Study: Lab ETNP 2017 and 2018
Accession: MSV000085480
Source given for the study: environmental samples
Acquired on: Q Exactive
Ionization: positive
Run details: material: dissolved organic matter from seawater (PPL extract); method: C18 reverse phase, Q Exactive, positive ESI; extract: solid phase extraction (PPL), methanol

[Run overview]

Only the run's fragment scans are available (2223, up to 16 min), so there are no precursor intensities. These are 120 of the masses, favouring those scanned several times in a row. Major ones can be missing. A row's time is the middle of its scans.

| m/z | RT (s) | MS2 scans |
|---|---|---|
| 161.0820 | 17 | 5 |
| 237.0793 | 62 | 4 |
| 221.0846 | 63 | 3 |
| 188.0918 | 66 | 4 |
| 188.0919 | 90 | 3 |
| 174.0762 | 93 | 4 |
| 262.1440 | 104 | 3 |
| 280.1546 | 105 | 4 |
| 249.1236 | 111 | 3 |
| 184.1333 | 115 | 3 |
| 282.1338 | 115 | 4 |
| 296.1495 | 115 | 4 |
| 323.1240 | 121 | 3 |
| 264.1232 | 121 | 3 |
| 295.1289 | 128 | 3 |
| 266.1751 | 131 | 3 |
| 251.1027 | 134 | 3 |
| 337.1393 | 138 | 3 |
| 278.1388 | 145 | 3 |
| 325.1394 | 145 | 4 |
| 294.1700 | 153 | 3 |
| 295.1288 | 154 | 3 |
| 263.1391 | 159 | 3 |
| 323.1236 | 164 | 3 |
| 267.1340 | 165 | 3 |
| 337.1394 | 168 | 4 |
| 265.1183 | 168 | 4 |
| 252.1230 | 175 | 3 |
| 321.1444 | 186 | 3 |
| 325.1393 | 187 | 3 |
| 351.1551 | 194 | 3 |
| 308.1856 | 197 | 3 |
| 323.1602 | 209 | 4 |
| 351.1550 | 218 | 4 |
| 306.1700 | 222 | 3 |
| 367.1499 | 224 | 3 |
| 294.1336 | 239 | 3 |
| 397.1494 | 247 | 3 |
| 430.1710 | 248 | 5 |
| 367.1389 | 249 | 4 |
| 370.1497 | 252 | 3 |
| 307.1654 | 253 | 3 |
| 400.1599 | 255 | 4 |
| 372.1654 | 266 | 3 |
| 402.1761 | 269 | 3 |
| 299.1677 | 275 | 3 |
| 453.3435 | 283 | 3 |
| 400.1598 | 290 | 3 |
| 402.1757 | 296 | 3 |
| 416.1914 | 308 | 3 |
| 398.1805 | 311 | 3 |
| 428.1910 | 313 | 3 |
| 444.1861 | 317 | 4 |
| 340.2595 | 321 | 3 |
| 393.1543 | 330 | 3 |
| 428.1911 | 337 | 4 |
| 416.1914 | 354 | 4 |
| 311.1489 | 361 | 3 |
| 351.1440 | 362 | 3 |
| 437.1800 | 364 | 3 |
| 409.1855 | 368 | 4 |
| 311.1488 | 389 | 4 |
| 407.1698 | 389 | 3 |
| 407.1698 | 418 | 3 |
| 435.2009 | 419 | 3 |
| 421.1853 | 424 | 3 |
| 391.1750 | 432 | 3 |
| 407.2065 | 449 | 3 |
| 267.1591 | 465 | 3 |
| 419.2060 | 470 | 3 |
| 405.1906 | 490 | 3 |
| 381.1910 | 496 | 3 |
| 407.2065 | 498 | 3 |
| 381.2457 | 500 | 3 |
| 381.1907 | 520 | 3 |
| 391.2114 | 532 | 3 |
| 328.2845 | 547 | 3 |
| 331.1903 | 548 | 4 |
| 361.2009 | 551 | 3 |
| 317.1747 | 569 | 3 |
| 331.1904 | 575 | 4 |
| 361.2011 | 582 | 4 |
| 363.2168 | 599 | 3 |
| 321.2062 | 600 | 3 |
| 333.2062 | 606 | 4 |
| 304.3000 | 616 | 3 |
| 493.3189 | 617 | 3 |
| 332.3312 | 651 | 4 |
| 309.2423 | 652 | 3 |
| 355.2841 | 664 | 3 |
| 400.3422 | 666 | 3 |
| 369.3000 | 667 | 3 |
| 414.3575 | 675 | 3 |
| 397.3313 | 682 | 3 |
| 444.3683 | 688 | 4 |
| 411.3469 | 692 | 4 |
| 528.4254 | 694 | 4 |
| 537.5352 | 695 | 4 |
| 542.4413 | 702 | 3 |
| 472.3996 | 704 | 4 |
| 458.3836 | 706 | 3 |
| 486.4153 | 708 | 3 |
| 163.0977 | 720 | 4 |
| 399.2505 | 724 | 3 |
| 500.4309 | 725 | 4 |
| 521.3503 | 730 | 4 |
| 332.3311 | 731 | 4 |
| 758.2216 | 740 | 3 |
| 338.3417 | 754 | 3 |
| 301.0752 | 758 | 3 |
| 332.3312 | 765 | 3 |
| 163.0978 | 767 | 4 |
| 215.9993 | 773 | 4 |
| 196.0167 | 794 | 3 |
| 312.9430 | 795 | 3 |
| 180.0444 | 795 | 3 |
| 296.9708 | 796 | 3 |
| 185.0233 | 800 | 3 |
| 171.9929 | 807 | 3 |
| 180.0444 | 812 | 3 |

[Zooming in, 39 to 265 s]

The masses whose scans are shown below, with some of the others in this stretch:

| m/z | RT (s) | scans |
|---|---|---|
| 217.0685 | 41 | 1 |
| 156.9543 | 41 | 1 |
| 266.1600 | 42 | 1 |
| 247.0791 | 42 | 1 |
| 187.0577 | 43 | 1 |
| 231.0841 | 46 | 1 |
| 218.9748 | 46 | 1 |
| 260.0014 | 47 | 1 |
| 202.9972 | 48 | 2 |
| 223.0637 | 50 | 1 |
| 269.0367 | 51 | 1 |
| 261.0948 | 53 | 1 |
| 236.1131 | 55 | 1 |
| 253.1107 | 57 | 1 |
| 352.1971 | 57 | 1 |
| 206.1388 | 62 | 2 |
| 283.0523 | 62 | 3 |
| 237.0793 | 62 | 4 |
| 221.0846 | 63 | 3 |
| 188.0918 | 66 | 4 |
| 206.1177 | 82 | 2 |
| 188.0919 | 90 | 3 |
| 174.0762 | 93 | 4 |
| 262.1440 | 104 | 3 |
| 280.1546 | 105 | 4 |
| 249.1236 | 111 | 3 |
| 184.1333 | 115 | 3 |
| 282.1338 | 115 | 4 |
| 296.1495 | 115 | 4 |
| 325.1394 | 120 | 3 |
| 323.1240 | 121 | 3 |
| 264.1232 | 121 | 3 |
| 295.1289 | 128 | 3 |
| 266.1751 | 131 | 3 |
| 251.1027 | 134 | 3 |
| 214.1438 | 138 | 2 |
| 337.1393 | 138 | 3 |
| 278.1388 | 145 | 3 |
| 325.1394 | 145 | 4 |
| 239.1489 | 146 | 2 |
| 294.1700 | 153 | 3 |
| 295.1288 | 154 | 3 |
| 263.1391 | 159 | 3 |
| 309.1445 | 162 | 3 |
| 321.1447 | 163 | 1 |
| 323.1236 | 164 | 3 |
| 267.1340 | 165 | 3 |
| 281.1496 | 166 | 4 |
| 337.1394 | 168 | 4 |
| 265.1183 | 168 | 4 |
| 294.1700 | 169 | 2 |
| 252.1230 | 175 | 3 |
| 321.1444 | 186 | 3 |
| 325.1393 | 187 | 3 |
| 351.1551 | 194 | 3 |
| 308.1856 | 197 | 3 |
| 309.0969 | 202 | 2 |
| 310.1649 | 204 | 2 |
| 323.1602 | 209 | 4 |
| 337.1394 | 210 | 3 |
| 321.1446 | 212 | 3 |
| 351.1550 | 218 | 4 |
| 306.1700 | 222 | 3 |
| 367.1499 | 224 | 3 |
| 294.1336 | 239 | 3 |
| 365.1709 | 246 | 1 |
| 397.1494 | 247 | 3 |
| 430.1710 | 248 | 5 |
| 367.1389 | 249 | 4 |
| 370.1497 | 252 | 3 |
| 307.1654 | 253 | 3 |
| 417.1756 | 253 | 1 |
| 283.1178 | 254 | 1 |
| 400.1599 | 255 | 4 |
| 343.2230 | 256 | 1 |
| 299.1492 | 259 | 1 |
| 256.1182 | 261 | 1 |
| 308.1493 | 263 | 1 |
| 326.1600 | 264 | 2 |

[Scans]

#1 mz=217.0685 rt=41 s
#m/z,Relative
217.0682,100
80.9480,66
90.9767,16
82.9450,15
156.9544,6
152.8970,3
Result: Reads as inorganic or metal-containing ion. Confidence 0.80.

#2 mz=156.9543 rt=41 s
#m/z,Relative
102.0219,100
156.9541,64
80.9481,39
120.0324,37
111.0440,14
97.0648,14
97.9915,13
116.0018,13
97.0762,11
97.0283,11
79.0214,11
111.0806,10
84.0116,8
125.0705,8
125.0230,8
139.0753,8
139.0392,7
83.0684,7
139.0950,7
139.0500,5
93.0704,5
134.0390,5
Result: No confident formula. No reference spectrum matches.

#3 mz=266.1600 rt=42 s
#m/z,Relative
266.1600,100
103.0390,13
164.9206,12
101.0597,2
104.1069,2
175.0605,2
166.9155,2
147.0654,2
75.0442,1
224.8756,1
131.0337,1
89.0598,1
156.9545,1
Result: Tentative composition C11H24NO6+. This ion alone may not settle the call. Confidence 0.57.
Peaks:
75.0442 = C3H7O2+
89.0598 = C4H9O2+
101.0597 = C5H9O2+
103.0390 = C4H7O3+
104.1069 = C5H14NO+
131.0337 = C5H7O4+
147.0654 = C6H11O4+
266.1600 = C11H24NO6+ precursor

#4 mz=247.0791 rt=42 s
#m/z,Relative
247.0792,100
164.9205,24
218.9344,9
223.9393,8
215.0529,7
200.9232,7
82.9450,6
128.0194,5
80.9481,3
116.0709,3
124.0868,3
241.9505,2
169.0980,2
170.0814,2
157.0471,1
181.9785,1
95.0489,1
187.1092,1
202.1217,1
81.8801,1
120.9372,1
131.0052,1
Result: Tentative composition C8H16NaO7+. A better scan would help confirm this.

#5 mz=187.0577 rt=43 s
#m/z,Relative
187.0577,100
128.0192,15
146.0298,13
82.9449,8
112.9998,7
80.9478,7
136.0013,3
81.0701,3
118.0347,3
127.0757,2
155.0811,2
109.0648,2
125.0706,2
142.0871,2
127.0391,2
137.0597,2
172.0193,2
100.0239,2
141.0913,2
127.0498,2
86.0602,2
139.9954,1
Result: Tentative composition C6H12NaO5+. A better scan would help confirm this.

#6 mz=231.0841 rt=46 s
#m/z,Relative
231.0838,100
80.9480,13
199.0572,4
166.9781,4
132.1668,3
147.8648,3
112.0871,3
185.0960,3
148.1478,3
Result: The ion is C8H16NaO6+. A better scan would help confirm this.

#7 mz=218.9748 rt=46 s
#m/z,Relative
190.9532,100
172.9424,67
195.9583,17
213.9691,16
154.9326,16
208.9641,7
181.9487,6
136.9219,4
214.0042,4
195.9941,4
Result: Reads as inorganic or metal-containing ion. Confidence 0.80.

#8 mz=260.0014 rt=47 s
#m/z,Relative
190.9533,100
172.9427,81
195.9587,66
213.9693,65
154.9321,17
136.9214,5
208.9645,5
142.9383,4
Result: Reads as inorganic or metal-containing ion. Confidence 0.80.

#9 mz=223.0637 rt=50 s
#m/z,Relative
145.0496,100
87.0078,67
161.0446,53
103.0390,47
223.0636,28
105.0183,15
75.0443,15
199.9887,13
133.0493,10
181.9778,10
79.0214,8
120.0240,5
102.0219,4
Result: Small ions: 161.0446 C6H9O5+, 145.0496 C6H9O4+, 105.0183 C3H5O4+, 103.0390 C4H7O3+, 87.0078 C3H3O3+, 75.0443 C3H7O2+. No confident formula. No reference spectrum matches.

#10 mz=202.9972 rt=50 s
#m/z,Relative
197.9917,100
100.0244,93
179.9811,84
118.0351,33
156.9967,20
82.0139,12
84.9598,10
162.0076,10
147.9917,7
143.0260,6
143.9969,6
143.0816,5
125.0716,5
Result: Probably not a sample metabolite as such: magnesium adduct ion, MgC4H7N2O4S+. Confidence 0.50.

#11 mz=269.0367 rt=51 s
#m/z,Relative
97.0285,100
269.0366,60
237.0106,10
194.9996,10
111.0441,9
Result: Losses from the precursor: CH4O to 237.0106. Ranked ion formulas (unconfirmed): C16H10ClO2+ 0.23; C15H10O3P+ 0.08. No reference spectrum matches.

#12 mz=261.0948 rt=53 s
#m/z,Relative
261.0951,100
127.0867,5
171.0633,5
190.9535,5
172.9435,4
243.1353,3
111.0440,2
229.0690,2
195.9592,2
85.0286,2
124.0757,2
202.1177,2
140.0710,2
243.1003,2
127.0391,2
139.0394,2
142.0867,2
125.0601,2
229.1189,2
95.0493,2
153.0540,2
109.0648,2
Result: Tentative composition C9H18NaO7+. A better scan would help confirm this.

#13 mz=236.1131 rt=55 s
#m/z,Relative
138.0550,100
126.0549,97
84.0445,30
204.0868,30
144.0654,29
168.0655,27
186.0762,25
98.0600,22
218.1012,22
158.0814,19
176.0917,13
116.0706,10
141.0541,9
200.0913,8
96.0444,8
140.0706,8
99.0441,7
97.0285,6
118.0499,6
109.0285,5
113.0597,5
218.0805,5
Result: [M+H]+ of C9H17NO6; probably Methyl 2-acetamido-2-deoxy-glucopyranoside, COC1OC(CO)C(O)C(O)C1NC(C)=O or a near isomer. Confidence 0.77. Class: Organooxygen compounds.
Peaks:
84.0445 = C4H6NO+
96.0444 = C5H6NO+
97.0285 = C5H5O2+
98.0600 = C5H8NO+
99.0441 = C5H7O2+
109.0285 = C6H5O2+
113.0597 = C6H9O2+
116.0706 = C5H10NO2+
118.0499 = C4H8NO3+
126.0549 = C6H8NO2+
138.0550 = C7H8NO2+
140.0706 = C7H10NO2+
141.0541 = C7H9O3+
144.0654 = C6H10NO3+
158.0814 = C7H12NO3+
168.0655 = C8H10NO3+
176.0917 = C7H14NO4+
186.0762 = C8H12NO4+
200.0913 = C9H14NO4+
204.0868 = C8H14NO5+

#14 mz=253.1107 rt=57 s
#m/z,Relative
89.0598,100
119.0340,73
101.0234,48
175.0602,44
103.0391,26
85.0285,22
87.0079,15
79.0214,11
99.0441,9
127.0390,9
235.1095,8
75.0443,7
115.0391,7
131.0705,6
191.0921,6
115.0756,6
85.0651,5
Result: Small ions: 131.0705 C6H11O3+, 119.0340 C4H7O4+, 115.0756 C6H11O2+, 103.0391 C4H7O3+, 89.0598 C4H9O2+, 75.0443 C3H7O2+. Commonly read as 89.0598 (polyethylene glycol unit), though other structures fit. Ranked ion formulas (unconfirmed): C10H21O5S+ 0.39. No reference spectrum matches.

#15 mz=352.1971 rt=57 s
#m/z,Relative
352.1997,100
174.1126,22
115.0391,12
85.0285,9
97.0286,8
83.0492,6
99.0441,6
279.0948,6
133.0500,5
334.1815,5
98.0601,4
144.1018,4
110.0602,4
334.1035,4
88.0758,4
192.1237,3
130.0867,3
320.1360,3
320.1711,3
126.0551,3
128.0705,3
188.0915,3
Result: Losses from the precursor: CH4O to 320.1711. Ranked ion formulas (unconfirmed): C15H30NO8+ 0.63. If C15H30NO8+: assigned product ions: 320.1711 C14H26NO7+, 192.1237 C8H18NO4+, 188.0915 C8H14NO4+, 174.1126 C8H16NO3+, 133.0500 C5H9O4+, 115.0391 C5H7O3+, 99.0441 C5H7O2+, 97.0286 C5H5O2+, 85.0285 C4H5O2+, 83.0492 C5H7O+. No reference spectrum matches.

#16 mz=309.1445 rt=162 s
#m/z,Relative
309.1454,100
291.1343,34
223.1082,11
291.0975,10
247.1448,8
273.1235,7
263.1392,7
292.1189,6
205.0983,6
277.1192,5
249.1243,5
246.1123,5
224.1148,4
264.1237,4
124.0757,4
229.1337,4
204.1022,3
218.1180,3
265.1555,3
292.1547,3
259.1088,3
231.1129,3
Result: The ion is C15H21N2O5+. Confidence 0.99.
Peaks:
124.0757 = C7H10NO+
204.1022 = C12H14NO2+
218.1180 = C13H16NO2+
223.1082 = C11H15N2O3+
224.1148 = C11H16N2O3+•
229.1337 = C14H17N2O+
231.1129 = C13H15N2O2+
246.1123 = C14H16NO3+
247.1448 = C14H19N2O2+
249.1243 = C13H17N2O3+
259.1088 = C14H15N2O3+
263.1392 = C14H19N2O3+
264.1237 = C14H18NO4+
265.1555 = C14H21N2O3+
273.1235 = C15H17N2O3+
277.1192 = C14H17N2O4+
291.1343 = C15H19N2O4+
292.1189 = C15H18NO5+
309.1454 = C15H21N2O5+ precursor

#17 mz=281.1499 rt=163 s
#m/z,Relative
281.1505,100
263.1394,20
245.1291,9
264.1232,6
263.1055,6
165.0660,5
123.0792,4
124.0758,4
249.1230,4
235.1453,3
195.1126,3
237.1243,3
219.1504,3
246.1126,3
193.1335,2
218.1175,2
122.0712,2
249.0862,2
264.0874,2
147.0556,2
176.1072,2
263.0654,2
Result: The ion is C14H21N2O4+. Confidence 1.00.
Peaks:
124.0758 = C7H10NO+
147.0556 = C8H7N2O+
165.0660 = C8H9N2O2+
176.1072 = C11H14NO+
193.1335 = C11H17N2O+
195.1126 = C10H15N2O2+
218.1175 = C13H16NO2+
237.1243 = C12H17N2O3+
245.1291 = C14H17N2O2+
246.1126 = C14H16NO3+
249.1230 = C13H17N2O3+
263.1394 = C14H19N2O3+
264.1232 = C14H18NO4+
281.1505 = C14H21N2O4+ precursor

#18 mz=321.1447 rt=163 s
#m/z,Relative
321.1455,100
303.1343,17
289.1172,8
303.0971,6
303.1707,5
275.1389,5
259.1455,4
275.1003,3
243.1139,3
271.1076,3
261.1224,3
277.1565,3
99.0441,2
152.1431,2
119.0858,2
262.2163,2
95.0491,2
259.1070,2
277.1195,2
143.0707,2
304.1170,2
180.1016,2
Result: The ion is C16H21N2O5+. Confidence 1.00.
Peaks:
95.0491 = C6H7O+
99.0441 = C5H7O2+
119.0858 = C9H11+
143.0707 = C7H11O3+
152.1431 = C10H18N+
180.1016 = C10H14NO2+
243.1139 = C14H15N2O2+
259.1070 = C14H15N2O3+
271.1076 = C15H15N2O3+
275.1389 = C15H19N2O3+
303.1343 = C16H19N2O4+
321.1455 = C16H21N2O5+ precursor

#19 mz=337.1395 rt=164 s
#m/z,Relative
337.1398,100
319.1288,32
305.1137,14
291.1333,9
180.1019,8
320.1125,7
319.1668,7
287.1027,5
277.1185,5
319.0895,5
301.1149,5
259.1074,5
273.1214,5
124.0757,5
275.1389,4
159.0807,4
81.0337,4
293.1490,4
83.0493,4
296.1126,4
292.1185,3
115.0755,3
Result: The ion is C16H21N2O6+. Confidence 0.99.
Peaks:
81.0337 = C5H5O+
83.0493 = C5H7O+
115.0755 = C6H11O2+
124.0757 = C7H10NO+
159.0807 = C11H11O+
180.1019 = C10H14NO2+
259.1074 = C14H15N2O3+
273.1214 = C12H19NO6+•
275.1389 = C15H19N2O3+
277.1185 = C14H17N2O4+
287.1027 = C15H15N2O4+
291.1333 = C15H19N2O4+
292.1185 = C15H18NO5+
293.1490 = C15H21N2O4+
296.1126 = C14H18NO6+
305.1137 = C15H17N2O5+
319.1288 = C16H19N2O5+
320.1125 = C16H18NO6+
337.1398 = C16H21N2O6+ precursor

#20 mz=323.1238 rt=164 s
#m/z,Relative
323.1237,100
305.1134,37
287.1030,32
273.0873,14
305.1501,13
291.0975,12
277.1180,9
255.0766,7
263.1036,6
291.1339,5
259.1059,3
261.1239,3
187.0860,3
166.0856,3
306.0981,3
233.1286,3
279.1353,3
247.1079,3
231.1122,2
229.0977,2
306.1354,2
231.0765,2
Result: The ion is C15H19N2O6+. Confidence 1.00.
Peaks:
166.0856 = C9H12NO2+
187.0860 = C11H11N2O+
229.0977 = C13H13N2O2+
231.0765 = C12H11N2O3+
231.1122 = C13H15N2O2+
233.1286 = C13H17N2O2+
247.1079 = C13H15N2O3+
255.0766 = C14H11N2O3+
261.1239 = C14H17N2O3+
263.1036 = C13H15N2O4+
273.0873 = C14H13N2O4+
277.1180 = C14H17N2O4+
287.1030 = C15H15N2O4+
291.0975 = C14H15N2O5+
305.1134 = C15H17N2O5+
306.0981 = C15H16NO6+
323.1237 = C15H19N2O6+ precursor

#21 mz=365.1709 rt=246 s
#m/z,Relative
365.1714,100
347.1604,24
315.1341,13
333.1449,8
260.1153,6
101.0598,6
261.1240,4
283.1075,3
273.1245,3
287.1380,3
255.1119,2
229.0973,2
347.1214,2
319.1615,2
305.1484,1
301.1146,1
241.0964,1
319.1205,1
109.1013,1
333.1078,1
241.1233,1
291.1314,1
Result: C18H25N2O6+; most likely C18H24N2O6 as [M+H]+. No structure assigned. Confidence 0.83.
Peaks:
101.0598 = C5H9O2+
109.1013 = C8H13+
229.0973 = C13H13N2O2+
241.1233 = C16H17O2+
260.1153 = C14H16N2O3+•
261.1240 = C14H17N2O3+
273.1245 = C15H17N2O3+
283.1075 = C16H15N2O3+
315.1341 = C17H19N2O4+
333.1449 = C17H21N2O5+
347.1604 = C18H23N2O5+
365.1714 = C18H25N2O6+ precursor

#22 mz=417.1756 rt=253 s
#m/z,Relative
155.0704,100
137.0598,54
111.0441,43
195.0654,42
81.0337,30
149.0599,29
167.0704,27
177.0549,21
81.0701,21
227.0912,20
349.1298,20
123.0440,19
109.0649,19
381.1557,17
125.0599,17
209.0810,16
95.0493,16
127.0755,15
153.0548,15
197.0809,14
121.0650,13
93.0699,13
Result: C19H29O10+; most likely C19H28O10 as [M+H]+. No structure assigned. Confidence 0.91.
Peaks:
81.0337 = C5H5O+
81.0701 = C6H9+
93.0699 = C7H9+
95.0493 = C6H7O+
109.0649 = C7H9O+
111.0441 = C6H7O2+
121.0650 = C8H9O+
123.0440 = C7H7O2+
125.0599 = C7H9O2+
127.0755 = C7H11O2+
137.0598 = C8H9O2+
149.0599 = C9H9O2+
153.0548 = C8H9O3+
155.0704 = C8H11O3+
167.0704 = C9H11O3+
177.0549 = C10H9O3+
195.0654 = C10H11O4+
197.0809 = C10H13O4+
209.0810 = C11H13O4+
227.0912 = C11H15O5+
381.1557 = C19H25O8+

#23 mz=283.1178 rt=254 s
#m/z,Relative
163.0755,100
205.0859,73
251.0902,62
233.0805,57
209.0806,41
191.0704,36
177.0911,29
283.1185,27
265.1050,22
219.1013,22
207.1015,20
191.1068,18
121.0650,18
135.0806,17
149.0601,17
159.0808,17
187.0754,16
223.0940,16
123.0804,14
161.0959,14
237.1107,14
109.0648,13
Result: The ion is C14H19O6+. Confidence 1.00.
Peaks:
109.0648 = C7H9O+
121.0650 = C8H9O+
123.0804 = C8H11O+
135.0806 = C9H11O+
149.0601 = C9H9O2+
159.0808 = C11H11O+
161.0959 = C11H13O+
163.0755 = C10H11O2+
177.0911 = C11H13O2+
187.0754 = C12H11O2+
191.0704 = C11H11O3+
191.1068 = C12H15O2+
205.0859 = C12H13O3+
207.1015 = C12H15O3+
209.0806 = C11H13O4+
219.1013 = C13H15O3+
233.0805 = C13H13O4+
283.1185 = C14H19O6+ precursor

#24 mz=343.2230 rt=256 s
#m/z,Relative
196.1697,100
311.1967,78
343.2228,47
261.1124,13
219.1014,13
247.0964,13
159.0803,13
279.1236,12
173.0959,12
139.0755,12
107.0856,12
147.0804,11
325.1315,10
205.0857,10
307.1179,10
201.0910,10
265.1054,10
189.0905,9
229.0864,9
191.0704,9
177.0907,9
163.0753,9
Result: The ion is C17H31N2O5+. This ion alone may not settle the call. Confidence 0.92.
Peaks:
107.0856 = C8H11+
139.0755 = C8H11O2+
147.0804 = C10H11O+
159.0803 = C11H11O+
163.0753 = C10H11O2+
173.0959 = C12H13O+
177.0907 = C11H13O2+
196.1697 = C12H22NO+
311.1967 = C16H27N2O4+
343.2228 = C17H31N2O5+ precursor

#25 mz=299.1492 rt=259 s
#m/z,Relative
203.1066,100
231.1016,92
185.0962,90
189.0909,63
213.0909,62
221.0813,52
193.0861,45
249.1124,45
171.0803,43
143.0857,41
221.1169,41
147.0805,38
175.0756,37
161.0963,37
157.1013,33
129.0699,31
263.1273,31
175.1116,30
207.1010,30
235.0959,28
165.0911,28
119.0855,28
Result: C15H23O6+; most likely C15H22O6 as [M+H]+. No structure assigned. Confidence 0.99.
Peaks:
119.0855 = C9H11+
129.0699 = C10H9+
143.0857 = C11H11+
147.0805 = C10H11O+
157.1013 = C12H13+
161.0963 = C11H13O+
165.0911 = C10H13O2+
171.0803 = C12H11O+
175.1116 = C12H15O+
185.0962 = C13H13O+
189.0909 = C12H13O2+
193.0861 = C11H13O3+
203.1066 = C13H15O2+
207.1010 = C12H15O3+
213.0909 = C14H13O2+
221.0813 = C12H13O4+
221.1169 = C13H17O3+
231.1016 = C14H15O3+
235.0959 = C13H15O4+
249.1124 = C14H17O4+
263.1273 = C15H19O4+

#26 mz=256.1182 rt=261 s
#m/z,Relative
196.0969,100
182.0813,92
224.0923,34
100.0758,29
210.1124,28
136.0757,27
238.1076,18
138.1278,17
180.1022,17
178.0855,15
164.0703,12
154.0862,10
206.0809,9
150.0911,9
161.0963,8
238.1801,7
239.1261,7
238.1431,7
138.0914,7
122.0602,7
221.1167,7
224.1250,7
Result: C12H18NO5+; most likely C12H17NO5 as [M+H]+. No structure assigned. Confidence 0.85.
Peaks:
100.0758 = C5H10NO+
122.0602 = C7H8NO+
136.0757 = C8H10NO+
138.0914 = C8H12NO+
138.1278 = C9H16N+
150.0911 = C9H12NO+
154.0862 = C8H12NO2+
161.0963 = C11H13O+
164.0703 = C9H10NO2+
178.0855 = C10H12NO2+
180.1022 = C10H14NO2+
182.0813 = C9H12NO3+
196.0969 = C10H14NO3+
206.0809 = C11H12NO3+
210.1124 = C11H16NO3+
224.0923 = C11H14NO4+
238.1076 = C12H16NO4+

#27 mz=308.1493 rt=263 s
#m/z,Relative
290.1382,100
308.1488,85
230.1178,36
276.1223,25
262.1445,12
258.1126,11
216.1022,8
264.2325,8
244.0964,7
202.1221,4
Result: The ion is C16H22NO5+. Confidence 1.00.
Peaks:
202.1221 = C13H16NO+
216.1022 = C13H14NO2+
230.1178 = C14H16NO2+
244.0964 = C14H14NO3+
258.1126 = C15H16NO3+
262.1445 = C15H20NO3+
276.1223 = C15H18NO4+
290.1382 = C16H20NO4+
308.1488 = C16H22NO5+ precursor

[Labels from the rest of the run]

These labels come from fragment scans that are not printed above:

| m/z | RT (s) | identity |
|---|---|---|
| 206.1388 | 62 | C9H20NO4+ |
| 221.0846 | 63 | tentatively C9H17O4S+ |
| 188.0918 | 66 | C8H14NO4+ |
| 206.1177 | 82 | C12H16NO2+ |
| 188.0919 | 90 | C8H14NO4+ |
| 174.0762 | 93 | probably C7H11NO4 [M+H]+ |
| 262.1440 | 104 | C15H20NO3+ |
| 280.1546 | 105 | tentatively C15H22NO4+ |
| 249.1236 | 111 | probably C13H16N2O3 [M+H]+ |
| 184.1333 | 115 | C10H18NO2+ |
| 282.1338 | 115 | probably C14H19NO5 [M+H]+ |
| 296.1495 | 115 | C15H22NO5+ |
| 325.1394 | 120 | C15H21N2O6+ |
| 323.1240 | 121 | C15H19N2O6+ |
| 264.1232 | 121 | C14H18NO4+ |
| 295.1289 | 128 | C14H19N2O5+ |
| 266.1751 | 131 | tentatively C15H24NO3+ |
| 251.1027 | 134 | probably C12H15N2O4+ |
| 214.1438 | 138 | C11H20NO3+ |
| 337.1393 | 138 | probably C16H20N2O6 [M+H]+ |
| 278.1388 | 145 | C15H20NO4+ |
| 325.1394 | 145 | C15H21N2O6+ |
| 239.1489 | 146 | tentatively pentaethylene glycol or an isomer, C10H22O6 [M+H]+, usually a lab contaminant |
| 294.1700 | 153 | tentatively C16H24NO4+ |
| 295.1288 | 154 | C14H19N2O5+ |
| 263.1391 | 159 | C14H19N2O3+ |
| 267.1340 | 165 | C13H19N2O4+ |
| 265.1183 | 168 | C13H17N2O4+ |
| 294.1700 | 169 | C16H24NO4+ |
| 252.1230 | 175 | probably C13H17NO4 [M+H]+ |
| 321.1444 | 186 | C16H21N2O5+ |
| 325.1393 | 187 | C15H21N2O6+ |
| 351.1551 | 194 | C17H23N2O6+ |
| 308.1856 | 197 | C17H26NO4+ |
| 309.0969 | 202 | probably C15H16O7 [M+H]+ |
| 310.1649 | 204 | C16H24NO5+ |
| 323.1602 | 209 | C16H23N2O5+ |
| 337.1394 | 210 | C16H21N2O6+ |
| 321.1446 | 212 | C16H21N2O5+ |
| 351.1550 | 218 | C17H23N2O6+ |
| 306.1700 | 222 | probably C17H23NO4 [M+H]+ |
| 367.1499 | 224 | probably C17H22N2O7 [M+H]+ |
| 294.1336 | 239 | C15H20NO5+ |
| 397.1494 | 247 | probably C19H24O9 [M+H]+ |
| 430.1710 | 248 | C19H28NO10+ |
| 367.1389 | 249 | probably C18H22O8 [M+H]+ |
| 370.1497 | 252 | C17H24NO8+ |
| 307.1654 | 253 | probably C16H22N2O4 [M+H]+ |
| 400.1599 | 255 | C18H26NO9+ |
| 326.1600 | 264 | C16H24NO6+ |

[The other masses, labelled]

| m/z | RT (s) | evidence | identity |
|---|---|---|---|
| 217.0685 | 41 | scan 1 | probably an inorganic or metal-containing ion |
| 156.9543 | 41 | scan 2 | unlabelled |
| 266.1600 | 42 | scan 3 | tentatively C11H24NO6+ |
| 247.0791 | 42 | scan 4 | tentatively C8H16NaO7+ |
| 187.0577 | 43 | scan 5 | tentatively C6H12NaO5+ |
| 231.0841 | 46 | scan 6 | probably C8H16NaO6+ |
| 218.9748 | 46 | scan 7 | probably an inorganic or metal-containing ion |
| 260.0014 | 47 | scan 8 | probably an inorganic or metal-containing ion |
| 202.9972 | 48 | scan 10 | probably a magnesium adduct ion |
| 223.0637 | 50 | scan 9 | unlabelled |
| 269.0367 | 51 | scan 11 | unlabelled |
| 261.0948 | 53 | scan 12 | tentatively C9H18NaO7+ |
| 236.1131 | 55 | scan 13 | likely Methyl 2-acetamido-2-deoxy-glucopyranoside or an isomer, C9H17NO6 [M+H]+ |
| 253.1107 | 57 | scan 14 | unlabelled |
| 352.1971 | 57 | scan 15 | unlabelled |
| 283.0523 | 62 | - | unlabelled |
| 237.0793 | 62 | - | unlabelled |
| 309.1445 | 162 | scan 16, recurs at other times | C15H21N2O5+ (perhaps background, or a peak's tail) |
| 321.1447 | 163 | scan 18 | C16H21N2O5+ |
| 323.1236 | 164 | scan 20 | C15H19N2O6+ |
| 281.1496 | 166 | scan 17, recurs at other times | C14H21N2O4+ (perhaps background, or a peak's tail) |
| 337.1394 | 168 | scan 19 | C16H21N2O6+ |
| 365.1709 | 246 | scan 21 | probably C18H24N2O6 [M+H]+ |
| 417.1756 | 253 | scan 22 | probably C19H28O10 [M+H]+ |
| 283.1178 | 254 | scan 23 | C14H19O6+ |
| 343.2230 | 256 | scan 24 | probably C17H31N2O5+ |
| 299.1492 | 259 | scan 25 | probably C15H22O6 [M+H]+ |
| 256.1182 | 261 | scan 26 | probably C12H17NO5 [M+H]+ |
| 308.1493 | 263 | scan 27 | C16H22NO5+ |